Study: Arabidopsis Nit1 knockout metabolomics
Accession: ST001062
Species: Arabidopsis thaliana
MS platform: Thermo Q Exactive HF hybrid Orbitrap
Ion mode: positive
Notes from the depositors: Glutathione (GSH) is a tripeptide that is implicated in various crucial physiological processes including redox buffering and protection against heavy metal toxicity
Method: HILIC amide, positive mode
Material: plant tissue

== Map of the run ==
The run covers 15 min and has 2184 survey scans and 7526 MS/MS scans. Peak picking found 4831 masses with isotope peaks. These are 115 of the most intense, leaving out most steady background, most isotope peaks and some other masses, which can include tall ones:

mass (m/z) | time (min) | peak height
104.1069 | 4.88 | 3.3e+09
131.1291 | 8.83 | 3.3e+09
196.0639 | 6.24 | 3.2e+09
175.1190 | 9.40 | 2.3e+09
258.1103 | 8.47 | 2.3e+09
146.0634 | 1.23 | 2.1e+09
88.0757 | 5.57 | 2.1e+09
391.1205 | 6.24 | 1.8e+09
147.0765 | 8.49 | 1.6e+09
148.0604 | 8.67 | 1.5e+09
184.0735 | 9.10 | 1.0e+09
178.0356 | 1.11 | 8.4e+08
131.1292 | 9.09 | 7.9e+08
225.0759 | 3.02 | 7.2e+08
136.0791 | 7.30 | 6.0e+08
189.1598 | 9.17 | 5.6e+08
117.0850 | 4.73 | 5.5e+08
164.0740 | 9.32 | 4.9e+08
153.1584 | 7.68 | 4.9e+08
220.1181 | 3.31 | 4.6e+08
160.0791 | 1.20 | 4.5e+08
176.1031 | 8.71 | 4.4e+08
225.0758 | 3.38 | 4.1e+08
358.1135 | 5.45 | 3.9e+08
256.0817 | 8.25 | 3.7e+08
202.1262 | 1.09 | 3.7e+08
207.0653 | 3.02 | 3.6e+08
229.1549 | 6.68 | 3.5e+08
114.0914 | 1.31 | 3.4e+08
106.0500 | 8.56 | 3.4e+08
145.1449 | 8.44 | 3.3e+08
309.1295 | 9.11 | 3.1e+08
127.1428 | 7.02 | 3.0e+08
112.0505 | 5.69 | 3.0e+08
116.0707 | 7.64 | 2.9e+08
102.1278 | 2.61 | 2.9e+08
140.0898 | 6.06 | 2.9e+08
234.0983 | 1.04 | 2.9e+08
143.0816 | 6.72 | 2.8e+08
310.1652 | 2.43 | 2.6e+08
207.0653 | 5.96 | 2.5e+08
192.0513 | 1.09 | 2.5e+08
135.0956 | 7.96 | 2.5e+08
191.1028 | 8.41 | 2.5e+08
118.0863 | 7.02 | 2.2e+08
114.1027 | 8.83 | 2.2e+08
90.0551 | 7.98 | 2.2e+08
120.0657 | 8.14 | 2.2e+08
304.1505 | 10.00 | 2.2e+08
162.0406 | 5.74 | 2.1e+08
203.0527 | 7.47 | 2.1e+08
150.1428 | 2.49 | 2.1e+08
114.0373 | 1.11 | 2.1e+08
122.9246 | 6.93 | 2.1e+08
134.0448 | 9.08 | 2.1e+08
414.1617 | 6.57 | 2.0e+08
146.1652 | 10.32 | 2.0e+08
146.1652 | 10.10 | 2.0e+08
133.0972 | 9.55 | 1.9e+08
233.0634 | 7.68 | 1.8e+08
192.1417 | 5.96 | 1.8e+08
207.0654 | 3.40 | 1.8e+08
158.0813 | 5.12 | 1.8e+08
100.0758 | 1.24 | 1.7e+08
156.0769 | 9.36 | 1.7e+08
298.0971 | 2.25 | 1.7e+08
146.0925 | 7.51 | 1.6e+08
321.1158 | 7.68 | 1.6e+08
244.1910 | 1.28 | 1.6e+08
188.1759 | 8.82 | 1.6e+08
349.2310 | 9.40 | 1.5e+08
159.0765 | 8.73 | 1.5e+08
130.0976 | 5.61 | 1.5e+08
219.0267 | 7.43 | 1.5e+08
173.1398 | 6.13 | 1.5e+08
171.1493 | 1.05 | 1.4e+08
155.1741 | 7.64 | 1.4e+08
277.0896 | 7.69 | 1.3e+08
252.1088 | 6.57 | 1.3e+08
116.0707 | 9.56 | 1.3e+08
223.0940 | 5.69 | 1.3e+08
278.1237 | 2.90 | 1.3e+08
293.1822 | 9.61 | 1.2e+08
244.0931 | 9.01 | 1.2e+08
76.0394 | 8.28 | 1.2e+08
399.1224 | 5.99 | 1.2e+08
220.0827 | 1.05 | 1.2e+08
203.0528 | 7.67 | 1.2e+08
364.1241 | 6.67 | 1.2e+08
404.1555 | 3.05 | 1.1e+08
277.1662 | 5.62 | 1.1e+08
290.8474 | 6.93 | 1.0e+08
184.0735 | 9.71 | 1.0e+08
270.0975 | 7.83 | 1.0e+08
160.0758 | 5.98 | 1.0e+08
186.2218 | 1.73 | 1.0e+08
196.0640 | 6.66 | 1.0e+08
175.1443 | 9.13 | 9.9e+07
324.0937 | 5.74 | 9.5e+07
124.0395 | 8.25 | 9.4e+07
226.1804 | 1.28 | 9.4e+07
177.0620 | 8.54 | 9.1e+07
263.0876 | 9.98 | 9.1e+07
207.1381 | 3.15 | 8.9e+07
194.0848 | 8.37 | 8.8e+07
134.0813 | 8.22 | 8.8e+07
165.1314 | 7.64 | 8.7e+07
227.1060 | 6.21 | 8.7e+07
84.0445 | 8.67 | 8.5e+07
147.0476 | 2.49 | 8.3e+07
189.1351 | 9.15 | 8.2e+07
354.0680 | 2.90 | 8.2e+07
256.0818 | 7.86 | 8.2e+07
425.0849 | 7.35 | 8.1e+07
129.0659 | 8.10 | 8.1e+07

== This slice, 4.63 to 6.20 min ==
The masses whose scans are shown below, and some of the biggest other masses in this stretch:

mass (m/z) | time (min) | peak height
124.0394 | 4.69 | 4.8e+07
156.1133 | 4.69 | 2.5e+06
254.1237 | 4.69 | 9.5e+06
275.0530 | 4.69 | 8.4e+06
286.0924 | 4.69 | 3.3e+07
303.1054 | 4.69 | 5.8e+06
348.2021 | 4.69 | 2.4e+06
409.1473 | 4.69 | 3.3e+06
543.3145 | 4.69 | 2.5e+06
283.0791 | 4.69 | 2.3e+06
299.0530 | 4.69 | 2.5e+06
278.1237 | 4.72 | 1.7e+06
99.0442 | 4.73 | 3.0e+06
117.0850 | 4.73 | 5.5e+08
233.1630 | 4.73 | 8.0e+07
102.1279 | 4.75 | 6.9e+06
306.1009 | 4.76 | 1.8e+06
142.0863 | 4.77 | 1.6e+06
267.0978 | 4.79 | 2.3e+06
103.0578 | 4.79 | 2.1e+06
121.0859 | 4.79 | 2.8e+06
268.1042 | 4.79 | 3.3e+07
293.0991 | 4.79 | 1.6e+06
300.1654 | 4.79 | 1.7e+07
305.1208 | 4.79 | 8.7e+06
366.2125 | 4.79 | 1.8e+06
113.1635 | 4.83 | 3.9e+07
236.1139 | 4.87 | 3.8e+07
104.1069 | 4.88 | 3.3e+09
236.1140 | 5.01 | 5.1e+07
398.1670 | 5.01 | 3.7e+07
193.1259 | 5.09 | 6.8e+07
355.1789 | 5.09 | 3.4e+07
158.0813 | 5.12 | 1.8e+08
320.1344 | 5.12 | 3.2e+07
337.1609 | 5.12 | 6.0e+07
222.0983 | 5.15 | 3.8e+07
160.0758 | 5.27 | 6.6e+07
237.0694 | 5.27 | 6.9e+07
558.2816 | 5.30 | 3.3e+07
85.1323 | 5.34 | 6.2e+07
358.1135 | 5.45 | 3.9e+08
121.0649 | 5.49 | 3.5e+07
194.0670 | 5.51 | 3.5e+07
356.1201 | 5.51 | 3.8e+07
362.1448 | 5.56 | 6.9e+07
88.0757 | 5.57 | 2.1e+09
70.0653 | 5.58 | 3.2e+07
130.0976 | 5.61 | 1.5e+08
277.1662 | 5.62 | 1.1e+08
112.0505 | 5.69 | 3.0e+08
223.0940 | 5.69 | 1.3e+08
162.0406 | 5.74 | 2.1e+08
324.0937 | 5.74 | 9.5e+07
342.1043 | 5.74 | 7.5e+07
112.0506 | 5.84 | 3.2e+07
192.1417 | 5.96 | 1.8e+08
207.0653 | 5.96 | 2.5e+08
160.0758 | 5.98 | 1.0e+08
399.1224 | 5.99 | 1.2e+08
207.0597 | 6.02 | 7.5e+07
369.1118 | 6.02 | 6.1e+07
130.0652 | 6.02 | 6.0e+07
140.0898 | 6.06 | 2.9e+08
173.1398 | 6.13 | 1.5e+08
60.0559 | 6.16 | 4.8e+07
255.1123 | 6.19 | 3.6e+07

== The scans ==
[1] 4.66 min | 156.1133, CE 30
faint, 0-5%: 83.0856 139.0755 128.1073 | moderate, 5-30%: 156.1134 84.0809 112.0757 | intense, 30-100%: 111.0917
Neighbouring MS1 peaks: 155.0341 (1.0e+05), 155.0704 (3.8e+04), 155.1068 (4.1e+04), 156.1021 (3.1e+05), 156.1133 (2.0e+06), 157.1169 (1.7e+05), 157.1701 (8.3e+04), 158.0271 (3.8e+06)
Ion C7H14N3O+, likely [M+H]+ of C7H13N3O; structure open. Confidence 0.72. Likely class: Carboxylic acids and derivatives.
Peaks: 83.0856 C6H11+ (loss of CH3N3O); 84.0809 C5H10N+ (loss of C2H4N2O); 111.0917 C6H11N2+ (loss of CH3NO); 112.0757 C6H10NO+ (loss of CH4N2); 156.1134 precursor

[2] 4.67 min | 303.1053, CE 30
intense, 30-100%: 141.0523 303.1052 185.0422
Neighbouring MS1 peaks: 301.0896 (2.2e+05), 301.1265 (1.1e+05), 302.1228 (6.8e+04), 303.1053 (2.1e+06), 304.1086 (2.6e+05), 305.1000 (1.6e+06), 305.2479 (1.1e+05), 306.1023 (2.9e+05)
Ion C11H20NaO8+, likely [M+Na]+ of C11H20O8; structure open. Confidence 0.99.
Peaks: 141.0523 C5H10NaO3+; 185.0422 C6H10NaO5+; 303.1052 precursor

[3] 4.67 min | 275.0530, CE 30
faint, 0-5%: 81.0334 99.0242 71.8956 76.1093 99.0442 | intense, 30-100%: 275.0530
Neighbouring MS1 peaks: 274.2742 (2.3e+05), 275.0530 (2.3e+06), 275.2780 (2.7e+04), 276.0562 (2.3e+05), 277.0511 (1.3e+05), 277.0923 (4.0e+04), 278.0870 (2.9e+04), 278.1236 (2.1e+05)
The ion is C9H16KO7+. This ion alone may not settle the call.

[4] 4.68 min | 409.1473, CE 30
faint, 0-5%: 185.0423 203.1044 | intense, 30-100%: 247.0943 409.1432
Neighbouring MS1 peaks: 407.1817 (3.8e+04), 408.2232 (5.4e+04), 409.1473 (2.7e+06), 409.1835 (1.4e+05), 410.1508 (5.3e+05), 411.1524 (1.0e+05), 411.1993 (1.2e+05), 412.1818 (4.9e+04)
Ion C18H26NaO9+, likely [M+Na]+ of C18H26O9; structure open. Confidence 0.99.
Peaks: 185.0423 C6H10NaO5+; 247.0943 C12H16NaO4+; 409.1432 precursor

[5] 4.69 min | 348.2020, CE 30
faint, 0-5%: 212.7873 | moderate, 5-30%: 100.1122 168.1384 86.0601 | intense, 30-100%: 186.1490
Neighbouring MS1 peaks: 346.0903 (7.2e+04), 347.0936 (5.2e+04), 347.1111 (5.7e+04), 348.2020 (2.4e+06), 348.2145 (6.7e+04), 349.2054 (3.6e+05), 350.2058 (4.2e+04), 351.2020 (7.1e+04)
The ion is C16H30NO7+. Confidence 1.00. Likely class: Fatty Acyls.
Peaks: 86.0601 C4H8NO+; 100.1122 C6H14N+; 168.1384 C10H18NO+; 186.1490 C10H20NO2+

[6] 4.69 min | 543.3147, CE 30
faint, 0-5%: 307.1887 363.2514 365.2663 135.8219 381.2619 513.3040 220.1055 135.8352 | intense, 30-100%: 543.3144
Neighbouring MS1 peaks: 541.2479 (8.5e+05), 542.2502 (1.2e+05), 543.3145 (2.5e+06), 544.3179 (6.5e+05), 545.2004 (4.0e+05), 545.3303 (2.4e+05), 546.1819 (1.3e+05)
Ion C26H48NaO10+, likely [M+Na]+ of C26H48O10; structure open. Confidence 0.97.
Peaks: 307.1887 C16H28NaO4+; 363.2514 C20H36NaO4+; 365.2663 C20H38NaO4+; 381.2619 C20H38NaO5+; 513.3040 C25H46NaO9+ (loss of CH2O); 543.3144 precursor

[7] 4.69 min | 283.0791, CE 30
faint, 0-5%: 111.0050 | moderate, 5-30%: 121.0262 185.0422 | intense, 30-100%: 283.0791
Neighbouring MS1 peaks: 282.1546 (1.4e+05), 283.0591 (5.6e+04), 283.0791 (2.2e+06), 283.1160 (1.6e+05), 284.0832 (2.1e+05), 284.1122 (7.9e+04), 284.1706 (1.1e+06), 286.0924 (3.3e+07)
The ion is C11H16NaO7+. Confidence 0.98.
Ranked candidates for C11H16O7 [M+Na]+: C=C1C=C(OC2OC(CO)C(O)C(O)C2O)CO1 (0.14); none of these (0.86)
Peaks: 111.0050 C3H4NaO3+; 121.0262 C5H6NaO2+; 185.0422 C6H10NaO5+ (loss of C5H6O2); 283.0791 precursor

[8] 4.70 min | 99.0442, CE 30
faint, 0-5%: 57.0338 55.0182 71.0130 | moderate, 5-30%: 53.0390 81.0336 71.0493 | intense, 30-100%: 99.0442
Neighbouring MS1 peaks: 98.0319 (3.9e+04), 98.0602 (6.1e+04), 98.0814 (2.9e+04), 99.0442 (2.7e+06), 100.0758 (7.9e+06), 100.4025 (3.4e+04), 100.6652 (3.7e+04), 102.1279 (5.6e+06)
The ion is C5H7O2+. Confidence 1.00.
Peaks: 53.0390 C4H5+ (loss of CH2O2); 55.0182 C3H3O+ (loss of C2H4O); 57.0338 C3H5O+ (loss of C2H2O); 71.0493 C4H7O+ (loss of CO); 81.0336 C5H5O+ (loss of H2O); 99.0442 precursor

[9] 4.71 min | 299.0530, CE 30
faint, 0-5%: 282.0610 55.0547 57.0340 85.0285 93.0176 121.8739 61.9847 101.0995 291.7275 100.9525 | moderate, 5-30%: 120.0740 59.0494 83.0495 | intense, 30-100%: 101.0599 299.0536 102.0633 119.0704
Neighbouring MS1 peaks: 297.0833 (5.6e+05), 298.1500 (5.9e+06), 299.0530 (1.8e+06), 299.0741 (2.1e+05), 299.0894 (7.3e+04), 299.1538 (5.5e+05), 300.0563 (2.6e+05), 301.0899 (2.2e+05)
Comes out with scan 7, and the two masses fit one molecule, C11H16O7, as [M+Na]+ there and [M+K]+ here. That would make the ion C11H16KO7+.
Peaks: 55.0547 C4H7+; 59.0494 C3H7O+; 83.0495 C5H7O+; 101.0599 C5H9O2+; 119.0704 C5H11O3+; 299.0536 precursor

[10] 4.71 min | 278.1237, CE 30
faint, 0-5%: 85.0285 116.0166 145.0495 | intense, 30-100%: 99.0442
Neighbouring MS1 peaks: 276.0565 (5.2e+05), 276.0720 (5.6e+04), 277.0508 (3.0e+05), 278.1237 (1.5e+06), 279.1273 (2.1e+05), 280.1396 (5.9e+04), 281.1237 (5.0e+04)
Comes out with scan 9, and together they fit one molecule, C11H16O7, as [M+K]+ there and [M+NH4]+ here. The ion is then C11H20NO7+.
Peaks: 99.0442 C5H7O2+

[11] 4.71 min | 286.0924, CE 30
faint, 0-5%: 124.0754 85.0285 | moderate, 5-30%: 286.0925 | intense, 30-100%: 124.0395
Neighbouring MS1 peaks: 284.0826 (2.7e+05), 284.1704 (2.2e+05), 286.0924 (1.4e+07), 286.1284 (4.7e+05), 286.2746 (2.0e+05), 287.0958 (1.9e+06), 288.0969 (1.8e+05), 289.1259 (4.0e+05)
The ion is C12H16NO7+. Confidence 1.00.
Peaks: 124.0395 C6H6NO2+; 124.0754 C7H10NO+; 286.0925 precursor

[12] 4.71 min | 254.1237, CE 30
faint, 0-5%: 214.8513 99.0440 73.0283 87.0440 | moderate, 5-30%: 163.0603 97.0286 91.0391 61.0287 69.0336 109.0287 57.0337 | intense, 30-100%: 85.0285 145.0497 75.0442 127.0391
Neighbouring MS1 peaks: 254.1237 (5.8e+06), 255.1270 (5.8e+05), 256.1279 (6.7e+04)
Ion C9H20NO7+, likely [M+NH4]+ of C9H16O7; structure open. Confidence 0.99.
Ranked candidates for C9H16O7 [M+NH4]+: CC(=O)COC1OC(CO)C(O)C(O)C1O (0.14); 2-(hydroxymethyl)-6-(oxiran-2-ylmethoxy)oxane-3,4,5-triol, OCC1OC(OCC2CO2)C(O)C(O)C1O (0.08); COC1COC2C(O1)OC(CO)C(O)C2O (0.03); none of these (0.75)
Peaks: 57.0337 C3H5O+; 61.0287 C2H5O2+; 69.0336 C4H5O+; 73.0283 C3H5O2+; 75.0442 C3H7O2+; 85.0285 C4H5O2+; 87.0440 C4H7O2+; 91.0391 C3H7O3+; 97.0286 C5H5O2+; 99.0440 C5H7O2+; 109.0287 C6H5O2+; 127.0391 C6H7O3+; 145.0497 C6H9O4+; 163.0603 C6H11O5+ (loss of C3H9NO2)

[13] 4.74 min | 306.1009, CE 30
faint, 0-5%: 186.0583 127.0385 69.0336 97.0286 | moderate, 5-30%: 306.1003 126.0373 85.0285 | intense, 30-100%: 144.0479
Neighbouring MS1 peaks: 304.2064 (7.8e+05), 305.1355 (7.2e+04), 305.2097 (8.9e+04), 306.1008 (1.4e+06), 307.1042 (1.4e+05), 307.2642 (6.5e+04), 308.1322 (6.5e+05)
Ion C12H20NO6S+, likely [M+H]+ of C12H19NO6S; structure open. Confidence 0.97.
Ranked candidates for C12H19NO6S [M+H]+: Cc1ncsc1CCOC1OC(CO)C(O)C(O)C1O (in silico) (0.21); Cc1csc(CCOC2OC(CO)C(O)C(O)C2O)n1 (0.03); none of these (0.76)
Peaks: 85.0285 C4H5O2+; 126.0373 C6H8NS+; 144.0479 C6H10NOS+; 186.0583 C8H12NO2S+; 306.1003 precursor

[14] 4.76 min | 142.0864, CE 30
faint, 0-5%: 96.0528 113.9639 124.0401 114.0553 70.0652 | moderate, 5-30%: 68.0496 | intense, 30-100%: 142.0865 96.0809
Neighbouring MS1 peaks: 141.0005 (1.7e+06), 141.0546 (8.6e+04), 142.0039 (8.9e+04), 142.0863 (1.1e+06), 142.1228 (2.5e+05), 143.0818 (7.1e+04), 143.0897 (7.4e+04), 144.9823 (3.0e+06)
The ion is C7H12NO2+. Confidence 1.00. Likely class: Carboxylic acids and derivatives.
Peaks: 68.0496 C4H6N+ (loss of C3H6O2); 96.0809 C6H10N+ (loss of CH2O2); 142.0865 precursor

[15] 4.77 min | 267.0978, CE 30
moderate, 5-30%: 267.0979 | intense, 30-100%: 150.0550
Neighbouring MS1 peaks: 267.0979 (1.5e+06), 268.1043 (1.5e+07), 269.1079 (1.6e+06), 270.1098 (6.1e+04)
Ion C12H15N2O5+, likely [M+H]+ of C12H14N2O5; structure open. Confidence 0.98.
Ranked candidates for C12H14N2O5 [M+H]+: O=C(O)CCC(=O)NC(Cc1ccncc1)C(=O)O (in silico) (0.16); none of these (0.84)
Peaks: 150.0550 C8H8NO2+; 267.0979 precursor

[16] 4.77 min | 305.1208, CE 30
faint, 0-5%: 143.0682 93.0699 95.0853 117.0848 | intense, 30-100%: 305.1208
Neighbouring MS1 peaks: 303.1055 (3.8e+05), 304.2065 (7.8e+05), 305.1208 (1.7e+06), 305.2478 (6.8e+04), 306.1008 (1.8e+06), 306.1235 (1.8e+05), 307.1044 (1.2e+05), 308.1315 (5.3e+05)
Ion C11H22NaO8+, likely [M+Na]+ of C11H22O8; structure open. Confidence 0.94.
Peaks: 93.0699 C7H9+; 95.0853 C7H11+; 143.0682 C5H12NaO3+; 305.1208 precursor

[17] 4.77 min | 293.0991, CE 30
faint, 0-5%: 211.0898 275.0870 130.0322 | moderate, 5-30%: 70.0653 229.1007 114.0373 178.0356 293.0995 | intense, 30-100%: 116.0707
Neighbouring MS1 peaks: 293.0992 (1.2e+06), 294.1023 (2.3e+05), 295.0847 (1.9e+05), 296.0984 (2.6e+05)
Ion C11H21N2O3S2+, likely [M+H]+ of C11H20N2O3S2; structure open. Confidence 0.86. Likely class: Carboxylic acids and derivatives.
Peaks: 70.0653 C4H8N+; 114.0373 C5H8NS+; 116.0707 C5H10NO2+; 178.0356 C6H12NOS2+; 229.1007 C10H17N2O2S+ (loss of CH4OS); 293.0995 precursor

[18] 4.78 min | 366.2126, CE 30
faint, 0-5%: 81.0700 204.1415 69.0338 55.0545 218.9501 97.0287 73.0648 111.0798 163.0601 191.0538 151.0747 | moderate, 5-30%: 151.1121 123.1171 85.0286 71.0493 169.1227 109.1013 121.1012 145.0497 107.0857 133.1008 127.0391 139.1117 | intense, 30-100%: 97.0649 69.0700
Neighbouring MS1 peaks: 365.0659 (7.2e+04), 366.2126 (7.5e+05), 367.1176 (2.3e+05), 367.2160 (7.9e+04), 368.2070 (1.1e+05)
Ion C16H32NO8+, likely [M+NH4]+ of C16H28O8; structure open. Confidence 0.98.
Peaks: 69.0700 C5H9+; 71.0493 C4H7O+; 85.0286 C4H5O2+; 97.0649 C6H9O+; 107.0857 C8H11+; 109.1013 C8H13+; 121.1012 C9H13+; 123.1171 C9H15+; 127.0391 C6H7O3+; 133.1008 C10H13+; 139.1117 C9H15O+; 145.0497 C6H9O4+; 151.1121 C10H15O+; 169.1227 C10H17O2+

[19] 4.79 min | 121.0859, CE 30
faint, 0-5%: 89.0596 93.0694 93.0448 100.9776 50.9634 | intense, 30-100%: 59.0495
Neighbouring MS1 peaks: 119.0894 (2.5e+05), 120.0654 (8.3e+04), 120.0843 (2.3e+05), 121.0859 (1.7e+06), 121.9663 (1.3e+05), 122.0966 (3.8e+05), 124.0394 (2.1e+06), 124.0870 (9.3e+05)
Ion C5H13O3+, likely [M+H]+ of C5H12O3; structure open. Confidence 0.99. Likely class: Organooxygen compounds.
Ranked candidates for C5H12O3 [M+H]+: 2-(2-Methoxyethoxy)ethanol, COCCOCCO (0.43); none of these (0.57)
Peaks: 59.0495 C3H7O+ (loss of C2H6O2)

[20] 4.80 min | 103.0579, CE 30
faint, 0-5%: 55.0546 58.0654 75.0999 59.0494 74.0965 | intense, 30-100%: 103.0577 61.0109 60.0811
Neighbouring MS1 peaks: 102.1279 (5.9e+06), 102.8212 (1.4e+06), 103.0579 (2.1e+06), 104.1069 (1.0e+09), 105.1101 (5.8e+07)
Ion formula probably C5H11S+. The call may need more than this one scan. Confidence 0.84.
Ranked candidates for C5H12OS [M+H-H2O]+: 4-methylsulanylbutan-2-ol, CSCCC(C)O (0.15); 4-(Methylthio)butanol, CSCCCCO (0.05); none of these (0.80)
Peaks: 55.0546 C4H7+ (loss of CH4S); 61.0109 C2H5S+ (loss of C3H6); 103.0577 precursor

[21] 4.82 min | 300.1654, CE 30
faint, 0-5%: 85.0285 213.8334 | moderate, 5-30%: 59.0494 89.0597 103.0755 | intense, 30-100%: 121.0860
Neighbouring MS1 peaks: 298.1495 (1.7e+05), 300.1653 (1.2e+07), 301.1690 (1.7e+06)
Appears at about the same time as scan 16, and the two masses fit one molecule, C11H22O8, as [M+Na]+ there and [M+NH4]+ here. So this ion is probably C11H26NO8+.
Peaks: 59.0494 C3H7O+; 85.0285 C4H5O2+; 89.0597 C4H9O2+; 103.0755 C5H11O2+; 121.0860 C5H13O3+

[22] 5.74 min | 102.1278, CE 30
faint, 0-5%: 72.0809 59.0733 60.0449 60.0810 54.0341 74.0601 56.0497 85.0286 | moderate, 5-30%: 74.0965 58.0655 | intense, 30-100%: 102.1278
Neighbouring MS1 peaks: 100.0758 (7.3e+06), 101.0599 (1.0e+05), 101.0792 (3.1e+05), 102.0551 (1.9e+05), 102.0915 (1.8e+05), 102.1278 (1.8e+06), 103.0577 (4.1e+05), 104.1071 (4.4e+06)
Ion C6H16N+, likely [M+H]+ of C6H15N; structure open. Confidence 0.91. Likely class: Organonitrogen compounds.
Ranked candidates for C6H15N [M+H]+: Triethylamine, CCN(CC)CC (0.45); none of these (0.55)
Peaks: 58.0655 C3H8N+ (loss of C3H8); 72.0809 C4H10N+ (loss of C2H6); 74.0965 C4H12N+ (loss of C2H4); 102.1278 precursor

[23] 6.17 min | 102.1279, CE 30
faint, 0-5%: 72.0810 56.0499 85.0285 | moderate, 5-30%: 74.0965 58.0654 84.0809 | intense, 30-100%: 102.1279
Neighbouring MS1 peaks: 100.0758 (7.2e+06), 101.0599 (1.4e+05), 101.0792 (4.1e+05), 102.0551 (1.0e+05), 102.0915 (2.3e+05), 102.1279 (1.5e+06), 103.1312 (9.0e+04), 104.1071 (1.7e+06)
[M+H]+ of C6H15N; best candidate, uncertain: Triethylamine, CCN(CC)CC. Confidence 0.51. Likely class: Organonitrogen compounds.
Ranked candidates for C6H15N [M+H]+: Triethylamine, CCN(CC)CC (0.51); none of these (0.49)
Peaks: 58.0654 C3H8N+ (loss of C3H8); 72.0810 C4H10N+ (loss of C2H6); 74.0965 C4H12N+ (loss of C2H4); 102.1279 precursor

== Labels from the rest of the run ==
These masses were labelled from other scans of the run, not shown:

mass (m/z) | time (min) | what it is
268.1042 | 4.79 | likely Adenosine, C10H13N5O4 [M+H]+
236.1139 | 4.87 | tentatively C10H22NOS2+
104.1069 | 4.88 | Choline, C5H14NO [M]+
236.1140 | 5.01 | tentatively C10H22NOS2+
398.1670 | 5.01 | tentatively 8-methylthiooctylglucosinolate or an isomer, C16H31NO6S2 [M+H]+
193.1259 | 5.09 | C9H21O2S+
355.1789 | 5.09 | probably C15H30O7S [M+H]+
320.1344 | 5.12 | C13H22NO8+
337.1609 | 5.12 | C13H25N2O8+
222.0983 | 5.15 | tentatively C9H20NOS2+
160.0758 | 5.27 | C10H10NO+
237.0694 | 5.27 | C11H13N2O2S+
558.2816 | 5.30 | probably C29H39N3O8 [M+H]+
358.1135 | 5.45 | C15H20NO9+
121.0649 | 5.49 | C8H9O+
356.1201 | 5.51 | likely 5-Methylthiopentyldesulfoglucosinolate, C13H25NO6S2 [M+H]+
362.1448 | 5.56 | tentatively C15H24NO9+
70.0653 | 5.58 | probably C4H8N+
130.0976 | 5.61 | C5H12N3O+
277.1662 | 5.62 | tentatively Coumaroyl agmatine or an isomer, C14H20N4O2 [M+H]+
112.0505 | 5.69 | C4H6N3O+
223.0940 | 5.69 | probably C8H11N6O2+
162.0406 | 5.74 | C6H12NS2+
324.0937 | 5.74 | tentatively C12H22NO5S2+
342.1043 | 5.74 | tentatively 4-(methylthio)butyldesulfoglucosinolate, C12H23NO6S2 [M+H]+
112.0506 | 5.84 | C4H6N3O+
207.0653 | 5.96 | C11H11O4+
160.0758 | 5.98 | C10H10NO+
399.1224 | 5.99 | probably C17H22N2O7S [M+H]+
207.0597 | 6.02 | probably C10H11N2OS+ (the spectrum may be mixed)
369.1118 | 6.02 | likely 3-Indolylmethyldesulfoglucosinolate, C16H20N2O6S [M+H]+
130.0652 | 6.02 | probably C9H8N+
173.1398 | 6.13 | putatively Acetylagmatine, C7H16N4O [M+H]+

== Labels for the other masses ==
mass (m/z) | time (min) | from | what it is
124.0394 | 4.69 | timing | probably an in-source fragment of the molecule that gives 286.0924 (C12H16NO7+)
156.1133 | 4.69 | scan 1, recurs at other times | probably C7H13N3O [M+H]+ (perhaps background, or a peak's tail)
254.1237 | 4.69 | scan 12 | probably C9H16O7 [M+NH4]+
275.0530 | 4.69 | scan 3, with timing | probably [M+K]+ of the molecule that gives 254.1237 (C9H16O7)
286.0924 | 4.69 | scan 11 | C12H16NO7+
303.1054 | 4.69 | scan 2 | probably C11H20O8 [M+Na]+
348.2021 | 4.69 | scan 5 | C16H30NO7+
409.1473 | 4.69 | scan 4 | probably C18H26O9 [M+Na]+
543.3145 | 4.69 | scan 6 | probably C26H48O10 [M+Na]+
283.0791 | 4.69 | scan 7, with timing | probably [M+Na]+ of the molecule that gives 299.0530 (C11H16O7)
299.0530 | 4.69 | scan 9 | probably C11H16O7 [M+K]+
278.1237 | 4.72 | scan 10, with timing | probably [M+NH4]+ of the molecule that gives 299.0530 (C11H16O7)
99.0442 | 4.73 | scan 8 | C5H7O2+
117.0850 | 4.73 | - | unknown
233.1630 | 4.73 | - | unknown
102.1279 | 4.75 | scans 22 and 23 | tentatively Triethylamine, C6H15N [M+H]+, usually a lab contaminant
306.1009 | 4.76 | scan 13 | probably C12H19NO6S [M+H]+
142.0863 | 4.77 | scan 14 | C7H12NO2+
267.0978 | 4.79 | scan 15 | probably C12H14N2O5 [M+H]+
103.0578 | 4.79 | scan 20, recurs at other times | tentatively C5H11S+ (perhaps background, or a peak's tail)
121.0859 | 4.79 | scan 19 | probably C5H12O3 [M+H]+
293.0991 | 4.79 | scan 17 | probably C11H20N2O3S2 [M+H]+
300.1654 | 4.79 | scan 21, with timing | probably [M+NH4]+ of the molecule that gives 305.1208 (C11H22O8)
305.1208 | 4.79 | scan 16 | probably C11H22O8 [M+Na]+
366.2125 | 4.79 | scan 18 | probably C16H28O8 [M+NH4]+
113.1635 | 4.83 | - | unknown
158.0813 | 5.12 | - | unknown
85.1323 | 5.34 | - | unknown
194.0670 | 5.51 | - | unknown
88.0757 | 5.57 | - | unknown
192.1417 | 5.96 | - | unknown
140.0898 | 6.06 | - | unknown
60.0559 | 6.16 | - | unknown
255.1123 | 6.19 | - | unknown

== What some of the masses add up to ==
- At 4.69 min, 2 masses probably come from one molecule, C9H16O7: 254.1237 [M+NH4]+ and 275.0530 [M+K]+.
- At 4.69 min, 3 masses probably come from one molecule, C11H16O7: 299.0530 [M+K]+, 283.0791 [M+Na]+ and 278.1237 [M+NH4]+.
- At 4.79 min, 2 masses probably come from one molecule, C11H22O8: 305.1208 [M+Na]+ and 300.1654 [M+NH4]+.